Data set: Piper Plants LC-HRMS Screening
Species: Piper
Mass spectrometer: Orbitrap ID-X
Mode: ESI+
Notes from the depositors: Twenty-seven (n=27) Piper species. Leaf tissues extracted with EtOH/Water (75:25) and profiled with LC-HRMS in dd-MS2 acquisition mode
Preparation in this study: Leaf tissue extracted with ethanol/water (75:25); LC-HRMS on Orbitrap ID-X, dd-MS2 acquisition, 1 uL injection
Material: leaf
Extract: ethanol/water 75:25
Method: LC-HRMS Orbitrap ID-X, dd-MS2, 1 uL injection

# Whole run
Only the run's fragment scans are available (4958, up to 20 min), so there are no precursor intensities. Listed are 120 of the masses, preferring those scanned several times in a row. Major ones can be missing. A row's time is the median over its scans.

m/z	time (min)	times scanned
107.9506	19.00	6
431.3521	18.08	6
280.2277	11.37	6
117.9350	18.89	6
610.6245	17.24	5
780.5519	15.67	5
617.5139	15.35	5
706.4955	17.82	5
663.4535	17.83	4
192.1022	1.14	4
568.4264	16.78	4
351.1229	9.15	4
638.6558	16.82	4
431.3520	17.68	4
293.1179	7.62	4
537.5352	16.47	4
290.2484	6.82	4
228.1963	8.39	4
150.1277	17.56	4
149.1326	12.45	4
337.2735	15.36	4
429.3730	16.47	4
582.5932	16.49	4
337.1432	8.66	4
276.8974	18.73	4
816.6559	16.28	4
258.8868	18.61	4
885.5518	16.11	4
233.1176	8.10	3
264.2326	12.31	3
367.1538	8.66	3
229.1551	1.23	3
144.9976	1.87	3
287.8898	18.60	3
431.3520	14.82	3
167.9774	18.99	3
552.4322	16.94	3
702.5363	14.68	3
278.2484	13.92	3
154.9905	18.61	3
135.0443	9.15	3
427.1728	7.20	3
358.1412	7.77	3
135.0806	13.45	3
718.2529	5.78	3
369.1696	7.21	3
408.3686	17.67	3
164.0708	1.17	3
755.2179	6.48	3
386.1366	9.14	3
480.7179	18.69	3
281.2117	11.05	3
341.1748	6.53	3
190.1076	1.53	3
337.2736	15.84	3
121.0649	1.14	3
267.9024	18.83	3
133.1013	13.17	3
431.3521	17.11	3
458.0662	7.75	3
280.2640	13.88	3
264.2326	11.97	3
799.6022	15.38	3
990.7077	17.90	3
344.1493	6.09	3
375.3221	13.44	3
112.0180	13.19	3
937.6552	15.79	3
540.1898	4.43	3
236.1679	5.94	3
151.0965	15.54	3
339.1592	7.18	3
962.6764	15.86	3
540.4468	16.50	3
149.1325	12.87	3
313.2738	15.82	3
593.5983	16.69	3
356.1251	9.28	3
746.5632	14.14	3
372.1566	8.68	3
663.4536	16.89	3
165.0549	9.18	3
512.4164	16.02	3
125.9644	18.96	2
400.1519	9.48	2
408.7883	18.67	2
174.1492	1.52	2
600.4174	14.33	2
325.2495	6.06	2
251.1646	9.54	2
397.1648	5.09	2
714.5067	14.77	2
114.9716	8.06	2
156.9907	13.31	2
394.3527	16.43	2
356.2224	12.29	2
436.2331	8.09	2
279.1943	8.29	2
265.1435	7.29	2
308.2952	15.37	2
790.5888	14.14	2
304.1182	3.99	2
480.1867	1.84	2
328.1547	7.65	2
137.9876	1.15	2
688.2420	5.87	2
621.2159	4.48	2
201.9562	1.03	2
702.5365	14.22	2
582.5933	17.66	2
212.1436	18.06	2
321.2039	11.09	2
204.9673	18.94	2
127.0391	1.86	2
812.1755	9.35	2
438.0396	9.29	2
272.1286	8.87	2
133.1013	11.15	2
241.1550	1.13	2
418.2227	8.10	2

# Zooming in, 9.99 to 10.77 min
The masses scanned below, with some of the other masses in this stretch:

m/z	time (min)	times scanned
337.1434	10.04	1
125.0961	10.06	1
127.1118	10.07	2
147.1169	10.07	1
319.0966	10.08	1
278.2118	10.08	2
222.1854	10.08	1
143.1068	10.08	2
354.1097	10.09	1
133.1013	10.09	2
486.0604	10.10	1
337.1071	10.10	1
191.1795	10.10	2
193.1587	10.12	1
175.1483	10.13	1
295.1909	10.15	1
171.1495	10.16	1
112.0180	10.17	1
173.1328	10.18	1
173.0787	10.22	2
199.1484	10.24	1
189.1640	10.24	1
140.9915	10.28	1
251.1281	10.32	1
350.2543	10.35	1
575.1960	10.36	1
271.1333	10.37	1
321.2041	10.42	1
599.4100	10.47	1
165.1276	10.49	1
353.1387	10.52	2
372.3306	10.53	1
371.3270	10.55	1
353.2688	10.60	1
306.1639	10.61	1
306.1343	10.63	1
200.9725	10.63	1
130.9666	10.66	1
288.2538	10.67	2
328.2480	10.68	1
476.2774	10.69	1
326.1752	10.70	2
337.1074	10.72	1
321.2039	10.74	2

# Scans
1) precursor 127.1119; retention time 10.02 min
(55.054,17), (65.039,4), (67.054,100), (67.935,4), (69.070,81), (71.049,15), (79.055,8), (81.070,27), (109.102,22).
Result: Ion C8H15O+, likely [M+H]+ of C8H14O; structure open.
Fragment ions:
m/z 109.102 C8H13+ loss of H2O
m/z 81.070 C6H9+ loss of C2H6O
m/z 79.055 C6H7+
m/z 71.049 C4H7O+ loss of C4H8
m/z 69.070 C5H9+ loss of C3H6O
m/z 67.054 C5H7+ loss of C3H8O
m/z 65.039 C5H5+
m/z 55.054 C4H7+ loss of C4H8O

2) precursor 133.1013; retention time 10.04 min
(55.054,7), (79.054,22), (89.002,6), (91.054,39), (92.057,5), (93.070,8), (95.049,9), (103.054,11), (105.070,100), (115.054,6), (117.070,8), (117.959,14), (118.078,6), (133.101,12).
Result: The ion is C10H13+.
Fragment ions:
m/z 133.101 precursor
m/z 117.070 C9H9+ loss of CH4
m/z 105.070 C8H9+ loss of C2H4
m/z 103.054 C8H7+ loss of C2H6
m/z 93.070 C7H9+ loss of C3H4
m/z 91.054 C7H7+ loss of C3H6
m/z 79.054 C6H7+ loss of C4H6
m/z 55.054 C4H7+ loss of C6H6

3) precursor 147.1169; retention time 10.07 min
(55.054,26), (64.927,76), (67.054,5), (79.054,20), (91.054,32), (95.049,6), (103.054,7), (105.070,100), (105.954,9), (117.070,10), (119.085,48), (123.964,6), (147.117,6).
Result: The ion is C11H15+.
Fragment ions:
m/z 147.117 precursor
m/z 119.085 C9H11+ loss of C2H4
m/z 117.070 C9H9+ loss of C2H6
m/z 105.070 C8H9+ loss of C3H6
m/z 103.054 C8H7+ loss of C3H8
m/z 91.054 C7H7+ loss of C4H8
m/z 79.054 C6H7+ loss of C5H8
m/z 67.054 C5H7+ loss of C6H8
m/z 55.054 C4H7+ loss of C7H8

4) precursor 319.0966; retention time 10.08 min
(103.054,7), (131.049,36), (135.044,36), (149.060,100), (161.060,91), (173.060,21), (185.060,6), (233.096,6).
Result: The ion is C20H15O4+.
Fragment ions:
m/z 233.096 C17H13O+ loss of C3H2O3
m/z 185.060 C12H9O2+ loss of C8H6O2
m/z 173.060 C11H9O2+ loss of C9H6O2
m/z 161.060 C10H9O2+ loss of C10H6O2
m/z 149.060 C9H9O2+ loss of C11H6O2
m/z 135.044 C8H7O2+ loss of C12H8O2
m/z 131.049 C9H7O+ loss of C11H8O3
m/z 103.054 C8H7+

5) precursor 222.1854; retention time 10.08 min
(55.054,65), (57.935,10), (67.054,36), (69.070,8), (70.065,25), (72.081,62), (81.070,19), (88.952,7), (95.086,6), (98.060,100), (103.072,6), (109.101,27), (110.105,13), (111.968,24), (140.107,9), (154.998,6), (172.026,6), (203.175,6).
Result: The ion is C14H24NO+.
Fragment ions:
m/z 140.107 C8H14NO+ loss of C6H10
m/z 109.101 C8H13+ loss of C6H11NO
m/z 98.060 C5H8NO+ loss of C9H16
m/z 95.086 C7H11+ loss of C7H13NO
m/z 81.070 C6H9+ loss of C8H15NO
m/z 72.081 C4H10N+ loss of C10H14O
m/z 70.065 C4H8N+ loss of C10H16O
m/z 69.070 C5H9+ loss of C9H15NO
m/z 67.054 C5H7+ loss of C9H17NO
m/z 55.054 C4H7+ loss of C10H17NO

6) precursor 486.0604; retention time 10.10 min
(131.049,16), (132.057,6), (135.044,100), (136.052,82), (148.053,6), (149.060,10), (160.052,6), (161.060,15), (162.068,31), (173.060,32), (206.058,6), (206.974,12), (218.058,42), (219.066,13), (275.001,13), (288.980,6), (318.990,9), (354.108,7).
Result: Tentative formulas, best first: C21H16N3O9S+, score 0.48. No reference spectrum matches.

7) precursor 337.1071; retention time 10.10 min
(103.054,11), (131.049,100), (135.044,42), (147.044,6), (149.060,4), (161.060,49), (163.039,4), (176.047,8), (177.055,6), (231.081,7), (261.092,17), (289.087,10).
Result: [M+H-H2O]+ of C20H18O6; best candidate, uncertain: Hinokinin, O=C1OCC(Cc2ccc3c(c2)OCO3)C1Cc1ccc2c(c1)OCO2. Likely class: Furanoid lignans.
Fragment ions:
m/z 261.092 C18H13O2+ loss of C2H4O3
m/z 231.081 C17H11O+ loss of C3H6O4
m/z 177.055 C10H9O3+ loss of C10H8O2
m/z 163.039 C9H7O3+ loss of C11H10O2
m/z 161.060 C10H9O2+ loss of C10H8O3
m/z 149.060 C9H9O2+ loss of C11H8O3
m/z 147.044 C9H7O2+ loss of C11H10O3
m/z 135.044 C8H7O2+
m/z 131.049 C9H7O+
m/z 103.054 C8H7+
Possible structures for C20H18O6 [M+H-H2O]+ (probability):
Hinokinin, O=C1OCC(Cc2ccc3c(c2)OCO3)C1Cc1ccc2c(c1)OCO2 0.63
none of these 0.37

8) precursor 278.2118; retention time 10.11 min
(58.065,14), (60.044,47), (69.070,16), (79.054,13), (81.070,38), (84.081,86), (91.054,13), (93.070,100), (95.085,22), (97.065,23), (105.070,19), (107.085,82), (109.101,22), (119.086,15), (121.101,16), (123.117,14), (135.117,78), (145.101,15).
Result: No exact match. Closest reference: FA 18:3;O ([M+H-H2O]+ 277.2162), shifted by +0.9952 (+N -CH). That gives C17H28NO2+. The link is tentative.
Fragment ions:
m/z 145.101 C11H13+ loss of C6H15NO2
m/z 135.117 C10H15+ loss of C7H13NO2
m/z 123.117 C9H15+ loss of C8H13NO2
m/z 121.101 C9H13+ loss of C8H15NO2
m/z 119.086 C9H11+ loss of C8H17NO2
m/z 109.101 C8H13+ loss of C9H15NO2
m/z 107.085 C8H11+ loss of C9H17NO2
m/z 105.070 C8H9+ loss of C9H19NO2
m/z 97.065 C6H9O+ loss of C11H19NO
m/z 95.085 C7H11+ loss of C10H17NO2
m/z 93.070 C7H9+ loss of C10H19NO2
m/z 91.054 C7H7+ loss of C10H21NO2
m/z 84.081 C5H10N+ loss of C12H18O2
m/z 81.070 C6H9+ loss of C11H19NO2
m/z 79.054 C6H7+ loss of C11H21NO2
m/z 69.070 C5H9+
m/z 58.065 C3H8N+

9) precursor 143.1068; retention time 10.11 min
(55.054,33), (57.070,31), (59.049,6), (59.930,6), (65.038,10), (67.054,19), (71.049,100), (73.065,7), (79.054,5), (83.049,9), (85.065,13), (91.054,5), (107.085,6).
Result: The ion is C8H15O2+.
Fragment ions:
m/z 107.085 C8H11+ loss of 2 H2O
m/z 91.054 C7H7+
m/z 85.065 C5H9O+ loss of C3H6O
m/z 83.049 C5H7O+ loss of C3H8O
m/z 79.054 C6H7+
m/z 73.065 C4H9O+ loss of C4H6O
m/z 71.049 C4H7O+ loss of C4H8O
m/z 67.054 C5H7+ loss of C3H8O2
m/z 65.038 C5H5+
m/z 59.049 C3H7O+ loss of C5H8O
m/z 57.070 C4H9+ loss of C4H6O2
m/z 55.054 C4H7+ loss of C4H8O2

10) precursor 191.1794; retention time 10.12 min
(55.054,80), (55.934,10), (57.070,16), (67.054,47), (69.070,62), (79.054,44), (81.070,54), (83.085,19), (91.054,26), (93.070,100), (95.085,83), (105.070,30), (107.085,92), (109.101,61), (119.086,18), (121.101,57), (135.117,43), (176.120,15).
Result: The ion is C14H23+.
Fragment ions:
m/z 135.117 C10H15+ loss of C4H8
m/z 121.101 C9H13+ loss of C5H10
m/z 119.086 C9H11+ loss of C5H12
m/z 109.101 C8H13+ loss of C6H10
m/z 107.085 C8H11+ loss of C6H12
m/z 105.070 C8H9+ loss of C6H14
m/z 95.085 C7H11+ loss of C7H12
m/z 93.070 C7H9+ loss of C7H14
m/z 91.054 C7H7+ loss of C7H16
m/z 83.085 C6H11+ loss of C8H12
m/z 81.070 C6H9+ loss of C8H14
m/z 79.054 C6H7+ loss of C8H16
m/z 69.070 C5H9+ loss of C9H14
m/z 67.054 C5H7+ loss of C9H16
m/z 57.070 C4H9+ loss of C10H14
m/z 55.054 C4H7+ loss of C10H16

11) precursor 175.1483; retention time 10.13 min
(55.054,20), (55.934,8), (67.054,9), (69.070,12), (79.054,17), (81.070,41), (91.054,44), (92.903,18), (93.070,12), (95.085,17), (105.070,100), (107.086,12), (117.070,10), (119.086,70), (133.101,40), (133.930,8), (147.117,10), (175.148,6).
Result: The ion is C13H19+.
Fragment ions:
m/z 175.148 precursor
m/z 147.117 C11H15+ loss of C2H4
m/z 133.101 C10H13+ loss of C3H6
m/z 119.086 C9H11+ loss of C4H8
m/z 117.070 C9H9+ loss of C4H10
m/z 107.086 C8H11+ loss of C5H8
m/z 105.070 C8H9+ loss of C5H10
m/z 95.085 C7H11+ loss of C6H8
m/z 93.070 C7H9+ loss of C6H10
m/z 91.054 C7H7+ loss of C6H12
m/z 81.070 C6H9+ loss of C7H10
m/z 79.054 C6H7+ loss of C7H12
m/z 69.070 C5H9+ loss of C8H10
m/z 67.054 C5H7+ loss of C8H12
m/z 55.054 C4H7+ loss of C9H12

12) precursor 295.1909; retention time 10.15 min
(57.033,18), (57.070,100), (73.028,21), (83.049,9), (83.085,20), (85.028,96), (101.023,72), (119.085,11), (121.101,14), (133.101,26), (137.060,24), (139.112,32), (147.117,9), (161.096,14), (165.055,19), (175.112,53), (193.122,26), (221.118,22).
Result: The ion is C17H27O4+.
Fragment ions:
m/z 221.118 C13H17O3+ loss of C4H10O
m/z 193.122 C12H17O2+ loss of C5H10O2
m/z 175.112 C12H15O+ loss of C5H12O3
m/z 165.055 C9H9O3+ loss of C8H18O
m/z 161.096 C11H13O+ loss of C6H14O3
m/z 147.117 C11H15+ loss of C6H12O4
m/z 139.112 C9H15O+ loss of C8H12O3
m/z 137.060 C8H9O2+ loss of C9H18O2
m/z 133.101 C10H13+ loss of C7H14O4
m/z 121.101 C9H13+ loss of C8H14O4
m/z 119.085 C9H11+ loss of C8H16O4
m/z 101.023 C4H5O3+ loss of C13H22O
m/z 85.028 C4H5O2+
m/z 83.085 C6H11+
m/z 83.049 C5H7O+
m/z 73.028 C3H5O2+
m/z 57.070 C4H9+
m/z 57.033 C3H5O+

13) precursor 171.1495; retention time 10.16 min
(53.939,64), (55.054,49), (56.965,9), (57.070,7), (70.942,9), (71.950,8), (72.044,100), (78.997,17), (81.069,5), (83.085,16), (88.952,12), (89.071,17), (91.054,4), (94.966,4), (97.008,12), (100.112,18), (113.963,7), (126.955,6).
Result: Ion C9H19N2O+, likely [M+H]+ of C9H18N2O; structure open.
Fragment ions:
m/z 100.112 C6H14N+ loss of C3H5NO
m/z 91.054 C7H7+
m/z 89.071 C3H9N2O+ loss of C6H10
m/z 83.085 C6H11+ loss of C3H8N2O
m/z 81.069 C6H9+ loss of C3H10N2O
m/z 72.044 C3H6NO+ loss of C6H13N
m/z 57.070 C4H9+ loss of C5H10N2O
m/z 55.054 C4H7+ loss of C5H12N2O
Possible structures for C9H18N2O [M+H]+ (probability):
3-Cyclohexyl-1,1-dimethylurea, CN(C)C(=O)NC1CCCCC1 0.31
none of these 0.69

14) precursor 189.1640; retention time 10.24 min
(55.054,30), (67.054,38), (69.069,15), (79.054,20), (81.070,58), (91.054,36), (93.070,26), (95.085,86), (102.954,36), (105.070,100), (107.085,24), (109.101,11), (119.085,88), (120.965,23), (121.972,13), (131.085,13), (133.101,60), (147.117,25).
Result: The ion is C14H21+.
Fragment ions:
m/z 147.117 C11H15+ loss of C3H6
m/z 133.101 C10H13+ loss of C4H8
m/z 131.085 C10H11+ loss of C4H10
m/z 119.085 C9H11+ loss of C5H10
m/z 109.101 C8H13+ loss of C6H8
m/z 107.085 C8H11+ loss of C6H10
m/z 105.070 C8H9+ loss of C6H12
m/z 95.085 C7H11+ loss of C7H10
m/z 93.070 C7H9+ loss of C7H12
m/z 91.054 C7H7+ loss of C7H14
m/z 81.070 C6H9+ loss of C8H12
m/z 79.054 C6H7+ loss of C8H14
m/z 69.069 C5H9+ loss of C9H12
m/z 67.054 C5H7+ loss of C9H14
m/z 55.054 C4H7+ loss of C10H14

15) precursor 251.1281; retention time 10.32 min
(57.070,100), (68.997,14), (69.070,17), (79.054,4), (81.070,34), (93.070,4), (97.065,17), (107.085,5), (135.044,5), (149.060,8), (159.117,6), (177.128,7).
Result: Ion C14H19O4+, likely [M+H]+ of C14H18O4; structure open.
Fragment ions:
m/z 177.128 C12H17O+ loss of C2H2O3
m/z 159.117 C12H15+ loss of C2H4O4
m/z 149.060 C9H9O2+ loss of C5H10O2
m/z 135.044 C8H7O2+ loss of C6H12O2
m/z 107.085 C8H11+ loss of C6H8O4
m/z 97.065 C6H9O+ loss of C8H10O3
m/z 93.070 C7H9+ loss of C7H10O4
m/z 81.070 C6H9+ loss of C8H10O4
m/z 79.054 C6H7+ loss of C8H12O4
m/z 69.070 C5H9+ loss of C9H10O4
m/z 68.997 C3HO2+ loss of C11H18O2
m/z 57.070 C4H9+ loss of C10H10O4
Possible structures for C14H18O4 [M+H]+ (probability):
3,6-ditert-butylfuro[3,2-b]furan-2,5-dione, CC(C)(C)C1=C2OC(=O)C(C(C)(C)C)=C2OC1=O 0.10
1,4-ditert-butylfuro[3,4-c]furan-3,6-dione, CC(C)(C)C1=C2C(=O)OC(C(C)(C)C)=C2C(=O)O1 0.07
C=CC1(C)COC(=O)C12OC(C(C)CC)=CC2=O 0.06
none of these 0.77

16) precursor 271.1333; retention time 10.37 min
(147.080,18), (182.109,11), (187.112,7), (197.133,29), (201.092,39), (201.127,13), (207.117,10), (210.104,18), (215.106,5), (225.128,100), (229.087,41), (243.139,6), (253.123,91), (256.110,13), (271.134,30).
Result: The ion is C17H19O3+.
Fragment ions:
m/z 271.134 precursor
m/z 256.110 C16H16O3+•
m/z 253.123 C17H17O2+ loss of H2O
m/z 229.087 C14H13O3+ loss of C3H6
m/z 225.128 C16H17O+ loss of CH2O2
m/z 215.106 C14H15O2+ loss of C3H4O
m/z 210.104 C15H14O+•
m/z 207.117 C16H15+ loss of CH2O2 + H2O
m/z 201.127 C14H17O+ loss of C3H2O2
m/z 201.092 C13H13O2+ loss of C4H6O
m/z 197.133 C15H17+ loss of C2H2O3
m/z 187.112 C13H15O+ loss of C4H4O2
m/z 182.109 C14H14+•
m/z 147.080 C10H11O+ loss of C7H8O2

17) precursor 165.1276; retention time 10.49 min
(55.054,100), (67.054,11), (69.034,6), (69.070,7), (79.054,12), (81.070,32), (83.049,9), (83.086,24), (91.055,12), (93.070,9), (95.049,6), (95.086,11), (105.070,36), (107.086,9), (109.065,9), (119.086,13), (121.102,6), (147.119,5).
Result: The ion is C11H17O+.
Fragment ions:
m/z 119.086 C9H11+ loss of C2H6O
m/z 109.065 C7H9O+ loss of C4H8
m/z 107.086 C8H11+ loss of C3H6O
m/z 105.070 C8H9+ loss of C3H8O
m/z 95.086 C7H11+ loss of C4H6O
m/z 95.049 C6H7O+ loss of C5H10
m/z 93.070 C7H9+ loss of C4H8O
m/z 91.055 C7H7+ loss of C4H10O
m/z 83.086 C6H11+ loss of C5H6O
m/z 83.049 C5H7O+ loss of C6H10
m/z 81.070 C6H9+ loss of C5H8O
m/z 79.054 C6H7+ loss of C5H10O
m/z 69.070 C5H9+ loss of C6H8O
m/z 69.034 C4H5O+ loss of C7H12
m/z 67.054 C5H7+ loss of C6H10O
m/z 55.054 C4H7+ loss of C7H10O

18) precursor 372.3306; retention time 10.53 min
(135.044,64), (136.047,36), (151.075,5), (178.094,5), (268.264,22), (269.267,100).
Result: The ion is C21H43N2O3+. What was isolated is the M+1 isotope of that ion.

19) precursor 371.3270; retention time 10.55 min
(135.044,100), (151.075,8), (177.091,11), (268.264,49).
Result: The ion is C21H43N2O3+.
Fragment ions:
m/z 268.264 C17H34NO+ loss of C4H9NO2
m/z 177.091 C11H13O2+
m/z 151.075 C9H11O2+
m/z 135.044 C8H7O2+

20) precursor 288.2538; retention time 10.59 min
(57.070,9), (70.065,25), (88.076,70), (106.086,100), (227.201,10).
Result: C16H33NO3, seen as [M+H]+. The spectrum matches Lauryl diethanolamide, CCCCCCCCCCCC(=O)N(CCO)CCO (MSI level 2). Chain isomers are possible.
Fragment ions:
m/z 227.201 C14H27O2+ loss of C2H7NO
m/z 106.086 C4H12NO2+ loss of C12H22O
m/z 88.076 C4H10NO+
m/z 70.065 C4H8N+
m/z 57.070 C4H9+

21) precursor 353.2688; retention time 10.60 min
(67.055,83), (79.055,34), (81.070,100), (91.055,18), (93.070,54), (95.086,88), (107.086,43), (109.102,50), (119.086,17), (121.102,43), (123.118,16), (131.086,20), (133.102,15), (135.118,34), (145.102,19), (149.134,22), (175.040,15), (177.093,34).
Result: [M+H]+ of MG 18:3, C21H36O4.
Fragment ions:
m/z 135.118 C10H15+
m/z 123.118 C9H15+
m/z 121.102 C9H13+
m/z 119.086 C9H11+
m/z 109.102 C8H13+
m/z 107.086 C8H11+
m/z 95.086 C7H11+
m/z 93.070 C7H9+
m/z 91.055 C7H7+
m/z 81.070 C6H9+
m/z 79.055 C6H7+
m/z 67.055 C5H7+

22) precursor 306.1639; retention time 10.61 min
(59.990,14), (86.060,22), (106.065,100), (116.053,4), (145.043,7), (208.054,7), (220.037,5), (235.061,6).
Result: [M+H]+ of C16H23N3OS. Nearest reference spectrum buprofezin, CC(C)N1C(=O)N(c2ccccc2)CSC1=NC(C)(C)C; the fit is partial, so an isomer is as likely.
Fragment ions:
m/z 208.054 C9H10N3OS+ loss of C7H14
m/z 145.043 C5H9N2OS+ loss of C11H15N
m/z 116.053 C5H10NS+ loss of C11H14N2O
m/z 106.065 C7H8N+
m/z 86.060 C4H8NO+

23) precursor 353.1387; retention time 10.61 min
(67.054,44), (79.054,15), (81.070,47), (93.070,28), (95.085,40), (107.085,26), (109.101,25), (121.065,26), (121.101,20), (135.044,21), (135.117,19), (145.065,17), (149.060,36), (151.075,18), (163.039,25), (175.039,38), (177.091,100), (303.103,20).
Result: Tentative composition C21H21O5+.
Fragment ions:
m/z 177.091 C11H13O2+ loss of C10H8O3
m/z 175.039 C10H7O3+ loss of C11H14O2
m/z 163.039 C9H7O3+ loss of C12H14O2
m/z 151.075 C9H11O2+
m/z 149.060 C9H9O2+
m/z 145.065 C10H9O+
m/z 135.117 C10H15+
m/z 135.044 C8H7O2+
m/z 121.101 C9H13+
m/z 121.065 C8H9O+
m/z 109.101 C8H13+
m/z 107.085 C8H11+
m/z 95.085 C7H11+
m/z 93.070 C7H9+
m/z 81.070 C6H9+
m/z 79.054 C6H7+
m/z 67.054 C5H7+

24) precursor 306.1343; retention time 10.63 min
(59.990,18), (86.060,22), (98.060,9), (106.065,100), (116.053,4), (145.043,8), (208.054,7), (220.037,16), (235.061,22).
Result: Ion C16H20NO5+, likely [M+H]+ of C16H19NO5; structure open. A better scan would help confirm this.
Fragment ions:
m/z 235.061 C12H11O5+ loss of C4H9N
m/z 220.037 C11H8O5+•
m/z 106.065 C7H8N+
m/z 98.060 C5H8NO+
m/z 86.060 C4H8NO+
Possible structures for C16H19NO5 [M+H]+ (probability):
COc1c(C=CC(=O)N2CCCC2)cc2c(c1OC)OCO2 0.28
COc1cc(C=CC(=O)N2CCCC2)c(OC)c2c1OCO2 0.09
COc1c(C(=O)C=CN(C)C)c(OC)c2ccoc2c1OC 0.08
none of these 0.55

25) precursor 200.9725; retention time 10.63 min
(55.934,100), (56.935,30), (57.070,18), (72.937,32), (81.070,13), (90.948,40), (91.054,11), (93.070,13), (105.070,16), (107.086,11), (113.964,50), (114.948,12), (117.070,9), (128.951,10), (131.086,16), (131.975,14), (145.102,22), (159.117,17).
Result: Reads as iron adduct ion (FeC5H7NO4+).

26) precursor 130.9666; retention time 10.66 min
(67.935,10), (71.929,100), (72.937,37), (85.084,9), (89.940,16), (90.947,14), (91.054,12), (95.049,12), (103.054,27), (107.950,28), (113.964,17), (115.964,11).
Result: Reads as inorganic or metal-containing ion.

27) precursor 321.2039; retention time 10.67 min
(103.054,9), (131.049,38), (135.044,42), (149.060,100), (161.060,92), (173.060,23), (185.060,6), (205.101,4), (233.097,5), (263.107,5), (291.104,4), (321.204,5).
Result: Fragments with one fitting formula: 103.054 C8H7+. Tentative formulas, best first: C17H30NaO4+, score 0.11. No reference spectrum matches.

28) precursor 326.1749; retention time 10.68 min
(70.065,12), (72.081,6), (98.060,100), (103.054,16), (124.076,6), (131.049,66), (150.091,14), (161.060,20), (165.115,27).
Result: The ion is C20H24NO3+. Likely class: Benzodioxoles.
Fragment ions:
m/z 165.115 C10H15NO+•
m/z 161.060 C10H9O2+ loss of C10H15NO
m/z 150.091 C9H12NO+ loss of C11H12O2
m/z 131.049 C9H7O+ loss of C11H17NO2
m/z 124.076 C7H10NO+
m/z 103.054 C8H7+
m/z 98.060 C5H8NO+
m/z 72.081 C4H10N+
m/z 70.065 C4H8N+

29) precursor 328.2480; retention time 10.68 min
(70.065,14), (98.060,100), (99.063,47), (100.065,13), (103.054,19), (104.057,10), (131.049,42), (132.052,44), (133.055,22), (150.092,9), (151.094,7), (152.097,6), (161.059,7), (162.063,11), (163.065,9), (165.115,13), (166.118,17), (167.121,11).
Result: Tentative composition C18H34NO4+.
Fragment ions:
m/z 165.115 C10H15NO+•
m/z 161.059 C10H9O2+
m/z 150.092 C9H12NO+
m/z 131.049 C9H7O+
m/z 103.054 C8H7+
m/z 98.060 C5H8NO+
m/z 70.065 C4H8N+

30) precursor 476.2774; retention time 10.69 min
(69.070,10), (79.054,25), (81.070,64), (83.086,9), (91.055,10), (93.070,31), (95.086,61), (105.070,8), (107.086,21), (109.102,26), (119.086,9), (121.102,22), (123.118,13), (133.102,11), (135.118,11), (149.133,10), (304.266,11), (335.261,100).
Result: The ion is C23H43NO7P+.
Fragment ions:
m/z 149.133 C11H17+
m/z 135.118 C10H15+
m/z 133.102 C10H13+
m/z 123.118 C9H15+
m/z 121.102 C9H13+
m/z 119.086 C9H11+
m/z 109.102 C8H13+
m/z 107.086 C8H11+
m/z 105.070 C8H9+
m/z 95.086 C7H11+
m/z 93.070 C7H9+
m/z 91.055 C7H7+
m/z 83.086 C6H11+
m/z 81.070 C6H9+
m/z 79.054 C6H7+
m/z 69.070 C5H9+

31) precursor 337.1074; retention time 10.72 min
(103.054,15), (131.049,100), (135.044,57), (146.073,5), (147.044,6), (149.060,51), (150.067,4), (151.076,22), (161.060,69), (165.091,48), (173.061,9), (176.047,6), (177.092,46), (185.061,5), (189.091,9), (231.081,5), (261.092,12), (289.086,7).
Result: Tentatively Hinokinin, O=C1OCC(Cc2ccc3c(c2)OCO3)C1Cc1ccc2c(c1)OCO2 or a related isomer (C20H18O6, [M+H-H2O]+).
Fragment ions:
m/z 289.086 C19H13O3+ loss of CH4O2
m/z 261.092 C18H13O2+ loss of C2H4O3
m/z 189.091 C12H13O2+ loss of C8H4O3
m/z 161.060 C10H9O2+ loss of C10H8O3
m/z 151.076 C9H11O2+ loss of C11H6O3
m/z 149.060 C9H9O2+ loss of C11H8O3
m/z 147.044 C9H7O2+ loss of C11H10O3
m/z 135.044 C8H7O2+
m/z 131.049 C9H7O+
m/z 103.054 C8H7+
Possible structures for C20H18O6 [M+H-H2O]+ (probability):
Hinokinin, O=C1OCC(Cc2ccc3c(c2)OCO3)C1Cc1ccc2c(c1)OCO2 0.40
Sesamin, c1cc2c(cc1C1OCC3C(c4ccc5c(c4)OCO5)OCC13)OCO2 0.06
none of these 0.54

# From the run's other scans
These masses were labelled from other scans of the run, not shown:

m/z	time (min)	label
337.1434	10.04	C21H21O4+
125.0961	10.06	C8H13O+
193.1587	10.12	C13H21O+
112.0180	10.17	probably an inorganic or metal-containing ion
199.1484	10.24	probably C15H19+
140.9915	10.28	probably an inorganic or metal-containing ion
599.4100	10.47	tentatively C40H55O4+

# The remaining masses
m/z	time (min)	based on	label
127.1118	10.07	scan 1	probably C8H14O [M+H]+
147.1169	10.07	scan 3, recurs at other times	C11H15+ (perhaps background, or a peak's tail)
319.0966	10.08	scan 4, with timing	probably [M+H-2H2O]+ of the molecule that gives 337.1071 (tentatively Hinokinin)
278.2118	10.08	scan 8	C17H28NO2+
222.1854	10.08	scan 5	C14H24NO+
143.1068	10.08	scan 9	C8H15O2+
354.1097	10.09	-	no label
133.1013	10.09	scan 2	C10H13+
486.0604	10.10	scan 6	no label
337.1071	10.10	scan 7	tentatively Hinokinin, C20H18O6 [M+H-H2O]+
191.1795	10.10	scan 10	C14H23+
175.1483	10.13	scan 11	C13H19+
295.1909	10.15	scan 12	C17H27O4+
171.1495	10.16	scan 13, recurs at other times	probably C9H18N2O [M+H]+ (perhaps background, or a peak's tail)
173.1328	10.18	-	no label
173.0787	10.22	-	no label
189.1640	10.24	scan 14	C14H21+
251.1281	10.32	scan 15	probably C14H18O4 [M+H]+
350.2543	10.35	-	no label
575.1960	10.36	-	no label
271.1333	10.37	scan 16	C17H19O3+
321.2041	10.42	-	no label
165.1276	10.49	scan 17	C11H17O+
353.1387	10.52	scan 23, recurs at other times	tentatively C21H21O5+ (perhaps background, or a peak's tail)
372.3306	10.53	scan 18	perhaps an isotope peak of C21H43N2O3+
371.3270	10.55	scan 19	C21H43N2O3+
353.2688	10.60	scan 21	MG 18:3, C21H36O4 [M+H]+
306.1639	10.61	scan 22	tentatively buprofezin or an isomer, C16H23N3OS [M+H]+
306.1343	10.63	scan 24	probably C16H19NO5 [M+H]+
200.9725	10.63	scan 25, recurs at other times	probably an iron adduct ion (perhaps background, or a peak's tail)
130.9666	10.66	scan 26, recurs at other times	probably an inorganic or metal-containing ion (perhaps background, or a peak's tail)
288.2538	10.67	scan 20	putatively Lauryl diethanolamide or an isomer, C16H33NO3 [M+H]+, usually a lab contaminant
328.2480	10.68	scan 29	tentatively C18H34NO4+
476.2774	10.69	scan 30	C23H43NO7P+
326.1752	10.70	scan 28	C20H24NO3+
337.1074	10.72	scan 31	tentatively Hinokinin or an isomer, C20H18O6 [M+H-H2O]+
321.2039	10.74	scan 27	no label

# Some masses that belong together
- At 10.10 min, 2 masses probably come from one molecule, tentatively Hinokinin (C20H18O6): 337.1071 [M+H-H2O]+ and 319.0966 [M+H-2H2O]+.